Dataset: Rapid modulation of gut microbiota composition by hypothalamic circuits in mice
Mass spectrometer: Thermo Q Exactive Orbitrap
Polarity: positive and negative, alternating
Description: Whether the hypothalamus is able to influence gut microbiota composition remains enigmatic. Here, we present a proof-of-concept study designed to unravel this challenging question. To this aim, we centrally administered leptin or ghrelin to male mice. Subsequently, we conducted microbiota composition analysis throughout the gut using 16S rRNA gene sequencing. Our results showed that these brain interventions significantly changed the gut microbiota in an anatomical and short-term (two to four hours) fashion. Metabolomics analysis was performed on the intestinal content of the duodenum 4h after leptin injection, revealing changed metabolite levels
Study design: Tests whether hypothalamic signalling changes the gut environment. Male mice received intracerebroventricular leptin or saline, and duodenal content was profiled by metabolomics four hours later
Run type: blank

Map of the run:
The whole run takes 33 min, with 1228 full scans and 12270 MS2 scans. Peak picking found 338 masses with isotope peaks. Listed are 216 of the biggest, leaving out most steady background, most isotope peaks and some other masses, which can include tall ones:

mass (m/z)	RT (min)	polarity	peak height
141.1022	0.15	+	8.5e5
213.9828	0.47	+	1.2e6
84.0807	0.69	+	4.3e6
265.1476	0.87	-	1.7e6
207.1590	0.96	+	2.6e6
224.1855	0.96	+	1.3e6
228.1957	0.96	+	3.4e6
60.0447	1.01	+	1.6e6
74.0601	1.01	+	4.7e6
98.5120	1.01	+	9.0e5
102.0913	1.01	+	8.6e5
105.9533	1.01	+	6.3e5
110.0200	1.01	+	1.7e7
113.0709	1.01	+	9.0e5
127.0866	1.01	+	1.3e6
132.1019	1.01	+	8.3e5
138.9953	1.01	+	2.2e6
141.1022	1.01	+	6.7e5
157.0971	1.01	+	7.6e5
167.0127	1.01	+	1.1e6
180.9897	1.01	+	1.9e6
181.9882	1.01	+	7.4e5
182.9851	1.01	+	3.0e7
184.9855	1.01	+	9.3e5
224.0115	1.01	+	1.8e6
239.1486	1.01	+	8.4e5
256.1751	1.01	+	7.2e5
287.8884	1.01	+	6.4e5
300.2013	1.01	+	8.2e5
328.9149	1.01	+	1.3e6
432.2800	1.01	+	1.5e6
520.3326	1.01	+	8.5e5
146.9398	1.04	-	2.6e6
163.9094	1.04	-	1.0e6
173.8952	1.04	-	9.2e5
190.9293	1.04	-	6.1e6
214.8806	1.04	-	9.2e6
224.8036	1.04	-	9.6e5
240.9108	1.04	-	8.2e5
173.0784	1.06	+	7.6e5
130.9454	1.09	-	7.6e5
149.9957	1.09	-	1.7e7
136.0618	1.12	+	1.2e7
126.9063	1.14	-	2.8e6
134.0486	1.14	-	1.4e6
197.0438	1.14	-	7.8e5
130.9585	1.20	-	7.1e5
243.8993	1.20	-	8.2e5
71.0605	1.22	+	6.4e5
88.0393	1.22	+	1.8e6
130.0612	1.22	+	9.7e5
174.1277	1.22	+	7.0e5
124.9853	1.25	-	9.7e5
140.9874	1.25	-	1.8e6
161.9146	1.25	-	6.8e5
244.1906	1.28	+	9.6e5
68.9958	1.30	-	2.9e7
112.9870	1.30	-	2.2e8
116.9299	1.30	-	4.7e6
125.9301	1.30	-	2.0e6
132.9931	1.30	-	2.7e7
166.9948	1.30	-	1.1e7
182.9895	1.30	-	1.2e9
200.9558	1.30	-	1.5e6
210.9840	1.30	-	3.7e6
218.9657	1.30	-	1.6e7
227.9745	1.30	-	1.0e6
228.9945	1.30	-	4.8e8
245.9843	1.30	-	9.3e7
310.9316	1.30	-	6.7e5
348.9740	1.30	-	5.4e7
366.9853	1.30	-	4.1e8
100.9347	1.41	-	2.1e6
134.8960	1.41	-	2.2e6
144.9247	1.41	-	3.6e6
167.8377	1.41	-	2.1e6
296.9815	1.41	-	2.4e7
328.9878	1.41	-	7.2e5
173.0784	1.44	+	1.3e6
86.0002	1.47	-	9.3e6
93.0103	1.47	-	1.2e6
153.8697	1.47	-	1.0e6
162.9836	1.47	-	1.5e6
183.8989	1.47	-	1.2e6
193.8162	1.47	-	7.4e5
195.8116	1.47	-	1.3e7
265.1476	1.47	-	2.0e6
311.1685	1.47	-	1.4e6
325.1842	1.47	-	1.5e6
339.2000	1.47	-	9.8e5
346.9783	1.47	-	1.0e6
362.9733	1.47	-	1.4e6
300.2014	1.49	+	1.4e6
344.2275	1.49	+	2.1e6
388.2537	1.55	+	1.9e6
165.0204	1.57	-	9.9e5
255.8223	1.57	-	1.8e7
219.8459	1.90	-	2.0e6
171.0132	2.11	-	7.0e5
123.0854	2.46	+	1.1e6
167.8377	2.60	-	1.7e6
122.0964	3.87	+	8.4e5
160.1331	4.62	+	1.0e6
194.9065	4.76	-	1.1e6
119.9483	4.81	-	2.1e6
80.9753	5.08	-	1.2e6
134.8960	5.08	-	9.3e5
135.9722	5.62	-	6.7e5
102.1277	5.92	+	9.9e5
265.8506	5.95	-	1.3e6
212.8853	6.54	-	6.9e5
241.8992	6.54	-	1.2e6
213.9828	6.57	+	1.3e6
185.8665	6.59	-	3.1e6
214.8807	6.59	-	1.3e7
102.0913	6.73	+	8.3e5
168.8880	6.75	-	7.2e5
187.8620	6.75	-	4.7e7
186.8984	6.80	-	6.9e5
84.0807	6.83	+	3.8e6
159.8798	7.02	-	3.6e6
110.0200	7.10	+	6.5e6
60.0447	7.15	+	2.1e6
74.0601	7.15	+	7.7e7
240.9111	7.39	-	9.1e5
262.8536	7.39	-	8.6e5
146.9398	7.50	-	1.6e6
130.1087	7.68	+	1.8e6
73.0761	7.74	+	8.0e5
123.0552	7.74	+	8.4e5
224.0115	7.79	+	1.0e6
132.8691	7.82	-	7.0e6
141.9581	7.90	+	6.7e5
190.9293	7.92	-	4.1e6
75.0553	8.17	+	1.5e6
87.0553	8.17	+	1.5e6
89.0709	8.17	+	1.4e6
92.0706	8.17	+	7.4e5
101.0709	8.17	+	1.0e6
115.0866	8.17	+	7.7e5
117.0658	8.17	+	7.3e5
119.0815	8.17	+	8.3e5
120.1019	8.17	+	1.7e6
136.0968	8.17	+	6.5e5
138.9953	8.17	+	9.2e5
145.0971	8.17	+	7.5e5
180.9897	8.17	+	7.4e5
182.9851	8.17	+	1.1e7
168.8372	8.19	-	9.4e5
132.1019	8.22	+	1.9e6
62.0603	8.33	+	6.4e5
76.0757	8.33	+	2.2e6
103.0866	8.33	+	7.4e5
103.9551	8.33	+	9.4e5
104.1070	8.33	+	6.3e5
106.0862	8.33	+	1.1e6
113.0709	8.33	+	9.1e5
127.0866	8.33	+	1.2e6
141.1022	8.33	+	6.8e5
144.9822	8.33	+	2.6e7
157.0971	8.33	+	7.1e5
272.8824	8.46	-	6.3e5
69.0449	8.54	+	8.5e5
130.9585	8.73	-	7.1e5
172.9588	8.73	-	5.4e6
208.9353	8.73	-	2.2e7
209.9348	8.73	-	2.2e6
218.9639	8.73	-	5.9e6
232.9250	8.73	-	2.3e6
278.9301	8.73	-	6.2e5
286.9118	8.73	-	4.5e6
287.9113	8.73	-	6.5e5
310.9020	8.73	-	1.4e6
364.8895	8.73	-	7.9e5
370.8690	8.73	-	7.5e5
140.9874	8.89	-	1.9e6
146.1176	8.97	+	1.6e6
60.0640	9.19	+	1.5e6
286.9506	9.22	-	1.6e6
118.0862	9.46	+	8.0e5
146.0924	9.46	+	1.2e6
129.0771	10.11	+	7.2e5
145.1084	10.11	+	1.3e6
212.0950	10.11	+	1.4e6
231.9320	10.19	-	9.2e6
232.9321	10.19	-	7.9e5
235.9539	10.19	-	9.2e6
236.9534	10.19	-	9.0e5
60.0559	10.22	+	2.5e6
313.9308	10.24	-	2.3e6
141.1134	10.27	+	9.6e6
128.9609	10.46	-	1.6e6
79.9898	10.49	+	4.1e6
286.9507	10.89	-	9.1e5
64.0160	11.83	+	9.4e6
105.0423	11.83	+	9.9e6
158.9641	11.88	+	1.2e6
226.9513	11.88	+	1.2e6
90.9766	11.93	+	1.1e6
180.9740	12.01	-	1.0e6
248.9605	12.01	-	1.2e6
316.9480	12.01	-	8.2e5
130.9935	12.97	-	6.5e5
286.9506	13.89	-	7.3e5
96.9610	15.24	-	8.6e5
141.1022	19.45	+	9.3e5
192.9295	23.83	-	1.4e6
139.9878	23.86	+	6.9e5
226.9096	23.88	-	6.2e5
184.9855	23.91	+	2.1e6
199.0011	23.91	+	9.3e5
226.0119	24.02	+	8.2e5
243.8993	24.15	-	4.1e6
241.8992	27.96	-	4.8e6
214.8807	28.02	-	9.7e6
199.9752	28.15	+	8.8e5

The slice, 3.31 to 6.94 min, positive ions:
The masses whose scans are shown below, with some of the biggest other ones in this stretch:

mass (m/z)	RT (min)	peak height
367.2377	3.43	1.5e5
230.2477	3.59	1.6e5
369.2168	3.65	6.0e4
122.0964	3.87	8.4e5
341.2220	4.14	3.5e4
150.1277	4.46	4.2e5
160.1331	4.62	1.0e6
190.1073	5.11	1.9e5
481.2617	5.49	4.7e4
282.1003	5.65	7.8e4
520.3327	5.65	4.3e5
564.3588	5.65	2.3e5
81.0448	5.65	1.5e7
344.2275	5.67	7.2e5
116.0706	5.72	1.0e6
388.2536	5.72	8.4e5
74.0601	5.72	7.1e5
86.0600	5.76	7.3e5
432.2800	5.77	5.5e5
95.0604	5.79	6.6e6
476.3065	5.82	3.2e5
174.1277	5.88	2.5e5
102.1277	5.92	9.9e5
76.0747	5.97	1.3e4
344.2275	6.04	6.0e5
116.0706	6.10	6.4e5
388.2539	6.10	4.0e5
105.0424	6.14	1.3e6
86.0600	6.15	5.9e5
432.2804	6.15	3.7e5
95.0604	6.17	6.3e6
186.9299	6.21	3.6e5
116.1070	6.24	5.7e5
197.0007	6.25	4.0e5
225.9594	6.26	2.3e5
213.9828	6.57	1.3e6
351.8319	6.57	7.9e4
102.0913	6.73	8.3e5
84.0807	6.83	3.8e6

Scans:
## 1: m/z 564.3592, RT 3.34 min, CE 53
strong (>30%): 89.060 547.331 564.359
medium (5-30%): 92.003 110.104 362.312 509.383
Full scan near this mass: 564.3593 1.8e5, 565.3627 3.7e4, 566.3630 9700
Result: Ion formula probably C24H54NO13+.

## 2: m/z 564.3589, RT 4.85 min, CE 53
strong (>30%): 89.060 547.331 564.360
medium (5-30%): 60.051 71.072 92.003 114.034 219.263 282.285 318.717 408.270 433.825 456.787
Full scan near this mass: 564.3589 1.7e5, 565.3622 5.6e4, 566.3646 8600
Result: Ion formula probably C24H54NO13+.

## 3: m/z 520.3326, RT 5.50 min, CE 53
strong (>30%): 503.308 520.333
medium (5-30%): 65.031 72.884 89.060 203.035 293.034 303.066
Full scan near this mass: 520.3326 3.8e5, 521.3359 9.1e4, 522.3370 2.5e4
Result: Precursor loses NH3 to 503.308.

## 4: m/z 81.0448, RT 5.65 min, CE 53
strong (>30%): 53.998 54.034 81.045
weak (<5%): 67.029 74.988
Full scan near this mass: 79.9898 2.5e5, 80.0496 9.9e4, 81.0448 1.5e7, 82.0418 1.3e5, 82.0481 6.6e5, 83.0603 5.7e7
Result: C4H5N2+; most likely C4H4N2 as [M+H]+. No structure assigned.

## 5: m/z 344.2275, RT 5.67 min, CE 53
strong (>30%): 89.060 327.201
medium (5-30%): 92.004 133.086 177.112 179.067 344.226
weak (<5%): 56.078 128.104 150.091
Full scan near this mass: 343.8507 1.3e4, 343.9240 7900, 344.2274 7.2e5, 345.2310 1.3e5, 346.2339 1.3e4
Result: Assigned product ions: 327.201 C14H31O8+, 133.086 C6H13O3+, 89.060 C4H9O2+. heptaethylene glycol, OCCOCCOCCOCCOCCOCCOCCO; C14H30O8, [M+NH4]+. No standard was run.
Structure candidates for C14H30O8 [M+NH4]+, most likely first: 0.93 heptaethylene glycol, OCCOCCOCCOCCOCCOCCOCCO; 0.07 none of these

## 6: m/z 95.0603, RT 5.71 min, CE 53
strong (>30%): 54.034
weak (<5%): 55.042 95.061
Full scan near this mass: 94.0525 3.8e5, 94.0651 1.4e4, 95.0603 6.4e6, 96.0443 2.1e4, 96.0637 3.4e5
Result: Composition C5H7N2+; not identified further.

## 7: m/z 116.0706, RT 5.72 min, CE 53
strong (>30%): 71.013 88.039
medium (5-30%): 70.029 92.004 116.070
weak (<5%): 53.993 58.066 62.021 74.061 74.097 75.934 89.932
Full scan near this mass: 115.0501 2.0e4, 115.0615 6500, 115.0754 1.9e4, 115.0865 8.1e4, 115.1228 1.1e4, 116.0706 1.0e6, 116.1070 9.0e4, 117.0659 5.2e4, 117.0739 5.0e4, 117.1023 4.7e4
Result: Fragment formulas: 88.039 C3H6NO2+, 71.013 C3H3O2+, 70.029 C3H4NO+. Composition C5H10NO2+; not identified further.

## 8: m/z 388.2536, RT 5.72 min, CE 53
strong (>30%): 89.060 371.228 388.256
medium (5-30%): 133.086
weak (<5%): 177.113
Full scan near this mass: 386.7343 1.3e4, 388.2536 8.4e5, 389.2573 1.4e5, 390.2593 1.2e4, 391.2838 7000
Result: Assigned product ions: 371.228 C16H35O9+, 177.113 C8H17O4+, 133.086 C6H13O3+, 89.060 C4H9O2+. Octaethylene glycol, OCCOCCOCCOCCOCCOCCOCCOCCO or a close isomer (C16H34O9, [M+NH4]+).
Structure candidates for C16H34O9 [M+NH4]+, most likely first: 0.46 Octaethylene glycol, OCCOCCOCCOCCOCCOCCOCCOCCO; 0.54 none of these

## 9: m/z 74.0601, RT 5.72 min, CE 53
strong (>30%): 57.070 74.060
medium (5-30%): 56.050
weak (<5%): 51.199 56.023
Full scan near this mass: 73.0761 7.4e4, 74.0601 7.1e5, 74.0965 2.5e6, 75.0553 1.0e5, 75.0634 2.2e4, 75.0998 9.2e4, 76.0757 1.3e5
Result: Precursor loses H2O to 56.050. C3H8NO+; most likely C3H7NO as [M+H]+. No structure assigned. The spectrum may be mixed.

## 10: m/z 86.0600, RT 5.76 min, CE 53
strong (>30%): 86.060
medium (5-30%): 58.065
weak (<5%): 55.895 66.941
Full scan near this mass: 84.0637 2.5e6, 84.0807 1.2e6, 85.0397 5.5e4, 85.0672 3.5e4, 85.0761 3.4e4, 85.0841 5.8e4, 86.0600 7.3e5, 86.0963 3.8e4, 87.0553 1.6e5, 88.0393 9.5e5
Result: Composition C4H8NO+; not identified further.
Structure candidates for C4H7NO [M+H]+, most likely first: 0.13 1,3-dimethylaziridin-2-one, CC1C(=O)N1C; 0.06 3-ethylaziridin-2-one, CCC1NC1=O; 0.04 3,3-dimethylaziridin-2-one, CC1(C)NC1=O; 0.77 none of these

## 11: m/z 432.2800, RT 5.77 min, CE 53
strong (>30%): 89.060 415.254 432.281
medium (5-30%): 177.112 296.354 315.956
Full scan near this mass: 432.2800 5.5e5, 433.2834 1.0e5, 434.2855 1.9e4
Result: Precursor loses NH3 to 415.254. [M+NH4]+ of C18H38O10; a weak lead is Nonaethylene glycol, OCCOCCOCCOCCOCCOCCOCCOCCOCCO or something close to it. This scan alone may not settle the call.
Structure candidates for C18H38O10 [M+NH4]+, most likely first: 0.33 Nonaethylene glycol, OCCOCCOCCOCCOCCOCCOCCOCCOCCO; 0.67 none of these

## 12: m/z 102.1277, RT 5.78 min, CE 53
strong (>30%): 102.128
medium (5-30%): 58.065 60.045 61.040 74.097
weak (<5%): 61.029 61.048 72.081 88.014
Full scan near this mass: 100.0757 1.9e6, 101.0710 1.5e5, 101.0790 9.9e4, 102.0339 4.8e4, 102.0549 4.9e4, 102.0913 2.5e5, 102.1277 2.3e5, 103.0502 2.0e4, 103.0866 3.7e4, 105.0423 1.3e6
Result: Fragment formulas: 74.097 C4H12N+, 58.065 C3H8N+. C6H16N+; most likely C6H15N as [M+H]+. No structure assigned. Class: Organonitrogen compounds.
Structure candidates for C6H15N [M+H]+, most likely first: 0.36 Triethylamine, CCN(CC)CC; 0.64 none of these

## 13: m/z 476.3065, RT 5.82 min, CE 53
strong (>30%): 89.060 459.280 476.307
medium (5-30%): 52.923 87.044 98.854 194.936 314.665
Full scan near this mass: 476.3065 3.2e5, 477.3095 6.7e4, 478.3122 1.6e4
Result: Precursor loses NH3 to 459.280. Fragments: 459.280 C20H43O11+, 89.060 C4H9O2+. [M+NH4]+ of C20H42O11; probably decaethylene glycol, OCCOCCOCCOCCOCCOCCOCCOCCOCCOCCO or a near isomer.
Structure candidates for C20H42O11 [M+NH4]+, most likely first: 0.47 decaethylene glycol, OCCOCCOCCOCCOCCOCCOCCOCCOCCOCCO; 0.53 none of these

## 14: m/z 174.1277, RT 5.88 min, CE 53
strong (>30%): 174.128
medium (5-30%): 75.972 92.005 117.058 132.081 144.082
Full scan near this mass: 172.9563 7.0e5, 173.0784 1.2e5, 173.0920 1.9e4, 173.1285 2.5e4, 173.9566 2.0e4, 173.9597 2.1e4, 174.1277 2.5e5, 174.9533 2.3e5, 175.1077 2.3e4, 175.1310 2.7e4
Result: Precursor loses C3H6 to 132.081. Fragment formulas: 144.082 C10H10N+, 132.081 C9H10N+. C12H16N+; most likely C12H15N as [M+H]+. No structure assigned.
Structure candidates for C12H15N [M+H]+, most likely first: 0.26 2,2,4-Trimethyl-1,2-dihydroquinoline, CC1=CC(C)(C)Nc2ccccc21; 0.06 1'-ethyl-1',2'-dihydrospiro[cyclopropane-1,3'-indole], CCN1CC2(CC2)c2ccccc21; 0.05 1,2,6-trimethyl-2H-quinoline, Cc1ccc2c(c1)C=CC(C)N2C; 0.63 none of these

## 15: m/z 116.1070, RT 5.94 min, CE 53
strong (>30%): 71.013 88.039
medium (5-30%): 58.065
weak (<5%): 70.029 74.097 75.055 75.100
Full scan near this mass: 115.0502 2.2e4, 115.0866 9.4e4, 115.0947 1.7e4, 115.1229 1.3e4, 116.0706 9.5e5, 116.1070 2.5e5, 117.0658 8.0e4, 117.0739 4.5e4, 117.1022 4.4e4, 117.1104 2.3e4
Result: Ion formula probably C6H14NO+. Much of the strong signal is not assigned to this ion. The spectrum may be mixed.

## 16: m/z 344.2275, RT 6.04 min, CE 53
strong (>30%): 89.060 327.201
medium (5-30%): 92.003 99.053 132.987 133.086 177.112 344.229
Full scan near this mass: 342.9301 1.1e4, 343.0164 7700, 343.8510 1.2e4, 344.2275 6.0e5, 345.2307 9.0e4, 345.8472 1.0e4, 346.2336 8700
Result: Assigned ions: 327.201 C14H31O8+, 89.060 C4H9O2+. heptaethylene glycol, OCCOCCOCCOCCOCCOCCOCCO or a close isomer (C14H30O8, [M+NH4]+). Class: Organooxygen compounds.
Structure candidates for C14H30O8 [M+NH4]+, most likely first: 0.46 heptaethylene glycol, OCCOCCOCCOCCOCCOCCOCCO; 0.54 none of these

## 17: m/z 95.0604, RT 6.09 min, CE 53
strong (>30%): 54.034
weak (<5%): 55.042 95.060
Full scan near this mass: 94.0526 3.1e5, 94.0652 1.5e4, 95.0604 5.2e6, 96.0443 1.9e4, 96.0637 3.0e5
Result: Composition C5H7N2+; not identified further.

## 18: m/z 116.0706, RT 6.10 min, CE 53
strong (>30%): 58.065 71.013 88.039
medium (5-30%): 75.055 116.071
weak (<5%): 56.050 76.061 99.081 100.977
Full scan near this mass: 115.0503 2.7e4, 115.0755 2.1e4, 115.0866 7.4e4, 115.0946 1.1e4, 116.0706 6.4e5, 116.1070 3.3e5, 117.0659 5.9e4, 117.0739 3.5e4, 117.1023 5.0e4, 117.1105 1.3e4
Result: Precursor loses C2H4 to 88.039, C2H7N to 71.013. C5H10NO2+; most likely C5H9NO2 as [M+H]+. No structure assigned.
Structure candidates for C5H9NO2 [M+H]+, most likely first: 0.10 3-ethoxyprop-2-enamide, CCOC=CC(N)=O; 0.90 none of these

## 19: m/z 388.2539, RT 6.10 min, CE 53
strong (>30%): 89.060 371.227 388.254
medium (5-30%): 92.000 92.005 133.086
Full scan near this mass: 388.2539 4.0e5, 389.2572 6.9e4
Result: Precursor loses NH3 to 371.227. Assigned ions: 371.227 C16H35O9+, 133.086 C6H13O3+, 89.060 C4H9O2+. [M+NH4]+ of C16H34O9; probably Octaethylene glycol, OCCOCCOCCOCCOCCOCCOCCOCCO or a near isomer.
Structure candidates for C16H34O9 [M+NH4]+, most likely first: 0.37 Octaethylene glycol, OCCOCCOCCOCCOCCOCCOCCOCCO; 0.63 none of these

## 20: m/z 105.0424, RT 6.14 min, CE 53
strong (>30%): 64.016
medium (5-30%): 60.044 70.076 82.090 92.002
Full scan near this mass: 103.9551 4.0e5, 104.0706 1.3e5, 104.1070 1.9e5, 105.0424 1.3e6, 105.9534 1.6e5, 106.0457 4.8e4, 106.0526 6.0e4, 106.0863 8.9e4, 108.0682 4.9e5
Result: Composition C4H6N2Na+; not identified further. Another ion of the same compound would help confirm this.

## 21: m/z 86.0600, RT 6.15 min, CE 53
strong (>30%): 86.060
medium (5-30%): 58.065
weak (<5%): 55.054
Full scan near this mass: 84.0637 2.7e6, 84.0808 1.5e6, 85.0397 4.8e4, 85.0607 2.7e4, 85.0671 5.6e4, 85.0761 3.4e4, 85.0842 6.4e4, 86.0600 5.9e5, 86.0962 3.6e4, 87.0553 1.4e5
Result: Precursor loses CO to 58.065. Composition C4H8NO+; not identified further. This scan alone may not settle the call.
Structure candidates for C4H7NO [M+H]+, most likely first: 0.10 1,3-dimethylaziridin-2-one, CC1C(=O)N1C; 0.04 3-ethylaziridin-2-one, CCC1NC1=O; 0.86 none of these

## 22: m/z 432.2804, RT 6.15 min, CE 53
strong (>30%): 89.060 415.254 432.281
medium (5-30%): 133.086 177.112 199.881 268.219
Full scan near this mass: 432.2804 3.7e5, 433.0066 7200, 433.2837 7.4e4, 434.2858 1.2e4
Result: Precursor loses NH3 to 415.254. Peaks explained: 415.254 C18H39O10+, 133.086 C6H13O3+, 89.060 C4H9O2+. [M+NH4]+ of C18H38O10; probably Nonaethylene glycol, OCCOCCOCCOCCOCCOCCOCCOCCOCCO or a near isomer. Class: Organooxygen compounds.
Structure candidates for C18H38O10 [M+NH4]+, most likely first: 0.42 Nonaethylene glycol, OCCOCCOCCOCCOCCOCCOCCOCCOCCO; 0.58 none of these

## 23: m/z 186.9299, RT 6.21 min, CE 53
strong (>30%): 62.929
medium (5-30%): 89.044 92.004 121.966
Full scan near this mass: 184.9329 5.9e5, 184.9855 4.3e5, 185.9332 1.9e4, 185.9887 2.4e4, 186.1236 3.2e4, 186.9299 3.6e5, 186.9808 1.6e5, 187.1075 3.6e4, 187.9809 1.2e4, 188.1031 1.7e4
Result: Likely inorganic or metal-containing ion.

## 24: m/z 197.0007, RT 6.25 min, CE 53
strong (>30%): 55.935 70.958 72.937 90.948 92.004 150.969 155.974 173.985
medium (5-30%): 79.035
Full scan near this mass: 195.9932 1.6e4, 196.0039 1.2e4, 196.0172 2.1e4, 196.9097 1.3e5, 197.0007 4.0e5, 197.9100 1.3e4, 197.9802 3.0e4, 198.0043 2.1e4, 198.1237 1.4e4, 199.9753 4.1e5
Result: Likely inorganic or metal-containing ion.

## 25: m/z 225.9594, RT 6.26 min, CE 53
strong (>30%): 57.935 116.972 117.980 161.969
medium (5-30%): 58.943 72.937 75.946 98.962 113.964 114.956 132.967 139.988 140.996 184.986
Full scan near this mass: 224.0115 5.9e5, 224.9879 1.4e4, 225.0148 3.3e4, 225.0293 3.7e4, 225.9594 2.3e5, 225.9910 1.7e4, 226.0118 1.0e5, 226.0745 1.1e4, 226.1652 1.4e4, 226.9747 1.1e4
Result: Likely inorganic or metal-containing ion.

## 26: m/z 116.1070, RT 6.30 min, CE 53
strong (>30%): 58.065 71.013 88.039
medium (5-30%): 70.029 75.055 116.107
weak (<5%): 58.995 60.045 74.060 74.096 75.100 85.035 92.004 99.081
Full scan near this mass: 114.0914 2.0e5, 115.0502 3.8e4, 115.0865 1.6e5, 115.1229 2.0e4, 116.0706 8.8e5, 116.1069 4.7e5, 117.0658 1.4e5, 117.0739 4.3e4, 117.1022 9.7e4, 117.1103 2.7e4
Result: Composition C6H14NO+; not identified further. This scan alone may not settle the call. Much of the strong signal is not assigned to this ion. The spectrum may be mixed.

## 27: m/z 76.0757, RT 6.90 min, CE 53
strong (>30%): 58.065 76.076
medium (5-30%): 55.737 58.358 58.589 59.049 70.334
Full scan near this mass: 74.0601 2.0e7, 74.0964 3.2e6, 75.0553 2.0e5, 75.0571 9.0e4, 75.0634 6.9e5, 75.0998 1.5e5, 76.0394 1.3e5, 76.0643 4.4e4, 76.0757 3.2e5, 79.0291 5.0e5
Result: Precursor loses NH3 to 59.049, H2O to 58.065. Peaks explained: 59.049 C3H7O+, 58.065 C3H8N+. [M+H]+ of C3H9NO, probably 1-Amino-2-propanol, CC(O)CN. Class: Organonitrogen compounds.
Structure candidates for C3H9NO [M+H]+, most likely first: 0.73 1-Amino-2-propanol, CC(O)CN; 0.08 3-Amino-1-propanol, NCCCO; 0.06 Alaninol, CC(N)CO; 0.13 none of these

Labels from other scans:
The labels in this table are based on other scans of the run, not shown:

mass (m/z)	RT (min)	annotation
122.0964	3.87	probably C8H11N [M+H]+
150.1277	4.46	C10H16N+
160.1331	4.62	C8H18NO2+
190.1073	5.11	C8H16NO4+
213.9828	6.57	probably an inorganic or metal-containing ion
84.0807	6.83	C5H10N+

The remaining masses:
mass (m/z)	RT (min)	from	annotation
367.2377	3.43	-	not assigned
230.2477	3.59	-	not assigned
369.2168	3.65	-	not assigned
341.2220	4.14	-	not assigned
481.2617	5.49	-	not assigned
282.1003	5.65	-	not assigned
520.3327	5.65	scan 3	not assigned
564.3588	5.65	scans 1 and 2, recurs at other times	tentatively C24H54NO13+ (perhaps background, or a peak's tail)
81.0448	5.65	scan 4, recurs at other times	probably C4H4N2 [M+H]+ (perhaps background, or a peak's tail)
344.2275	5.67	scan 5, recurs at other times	heptaethylene glycol, C14H30O8 [M+NH4]+, usually a lab contaminant (perhaps background, or a peak's tail)
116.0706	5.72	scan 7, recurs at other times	C5H10NO2+ (perhaps background, or a peak's tail)
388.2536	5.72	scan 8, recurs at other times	Octaethylene glycol or an isomer, C16H34O9 [M+NH4]+, usually a lab contaminant (perhaps background, or a peak's tail)
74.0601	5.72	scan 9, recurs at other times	probably C3H7NO [M+H]+ (the spectrum may be mixed) (perhaps background, or a peak's tail)
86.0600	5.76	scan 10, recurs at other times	C4H8NO+ (perhaps background, or a peak's tail)
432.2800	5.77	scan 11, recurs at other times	tentatively Nonaethylene glycol or an isomer, C18H38O10 [M+NH4]+, usually a lab contaminant (perhaps background, or a peak's tail)
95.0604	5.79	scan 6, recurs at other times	C5H7N2+ (perhaps background, or a peak's tail)
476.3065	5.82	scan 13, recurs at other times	likely decaethylene glycol or an isomer, C20H42O11 [M+NH4]+, usually a lab contaminant (perhaps background, or a peak's tail)
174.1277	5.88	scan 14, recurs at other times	probably C12H15N [M+H]+ (perhaps background, or a peak's tail)
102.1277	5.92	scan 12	probably C6H15N [M+H]+
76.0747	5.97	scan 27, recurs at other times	likely 1-Amino-2-propanol, C3H9NO [M+H]+ (perhaps background, or a peak's tail)
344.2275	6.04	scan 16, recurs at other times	heptaethylene glycol or an isomer, C14H30O8 [M+NH4]+, usually a lab contaminant (perhaps background, or a peak's tail)
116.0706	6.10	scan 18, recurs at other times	probably C5H9NO2 [M+H]+ (perhaps background, or a peak's tail)
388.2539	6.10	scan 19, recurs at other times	likely Octaethylene glycol or an isomer, C16H34O9 [M+NH4]+, usually a lab contaminant (perhaps background, or a peak's tail)
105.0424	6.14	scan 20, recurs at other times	probably C4H6N2Na+ (perhaps background, or a peak's tail)
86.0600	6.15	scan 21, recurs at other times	probably C4H8NO+ (perhaps background, or a peak's tail)
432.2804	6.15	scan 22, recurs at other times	likely Nonaethylene glycol or an isomer, C18H38O10 [M+NH4]+, usually a lab contaminant (perhaps background, or a peak's tail)
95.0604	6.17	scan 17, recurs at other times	C5H7N2+ (perhaps background, or a peak's tail)
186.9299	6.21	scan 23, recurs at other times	probably an inorganic or metal-containing ion (perhaps background, or a peak's tail)
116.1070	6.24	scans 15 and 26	tentatively C6H14NO+ (the spectrum may be mixed)
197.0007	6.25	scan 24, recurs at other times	probably an inorganic or metal-containing ion (perhaps background, or a peak's tail)
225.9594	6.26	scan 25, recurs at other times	probably an inorganic or metal-containing ion (perhaps background, or a peak's tail)
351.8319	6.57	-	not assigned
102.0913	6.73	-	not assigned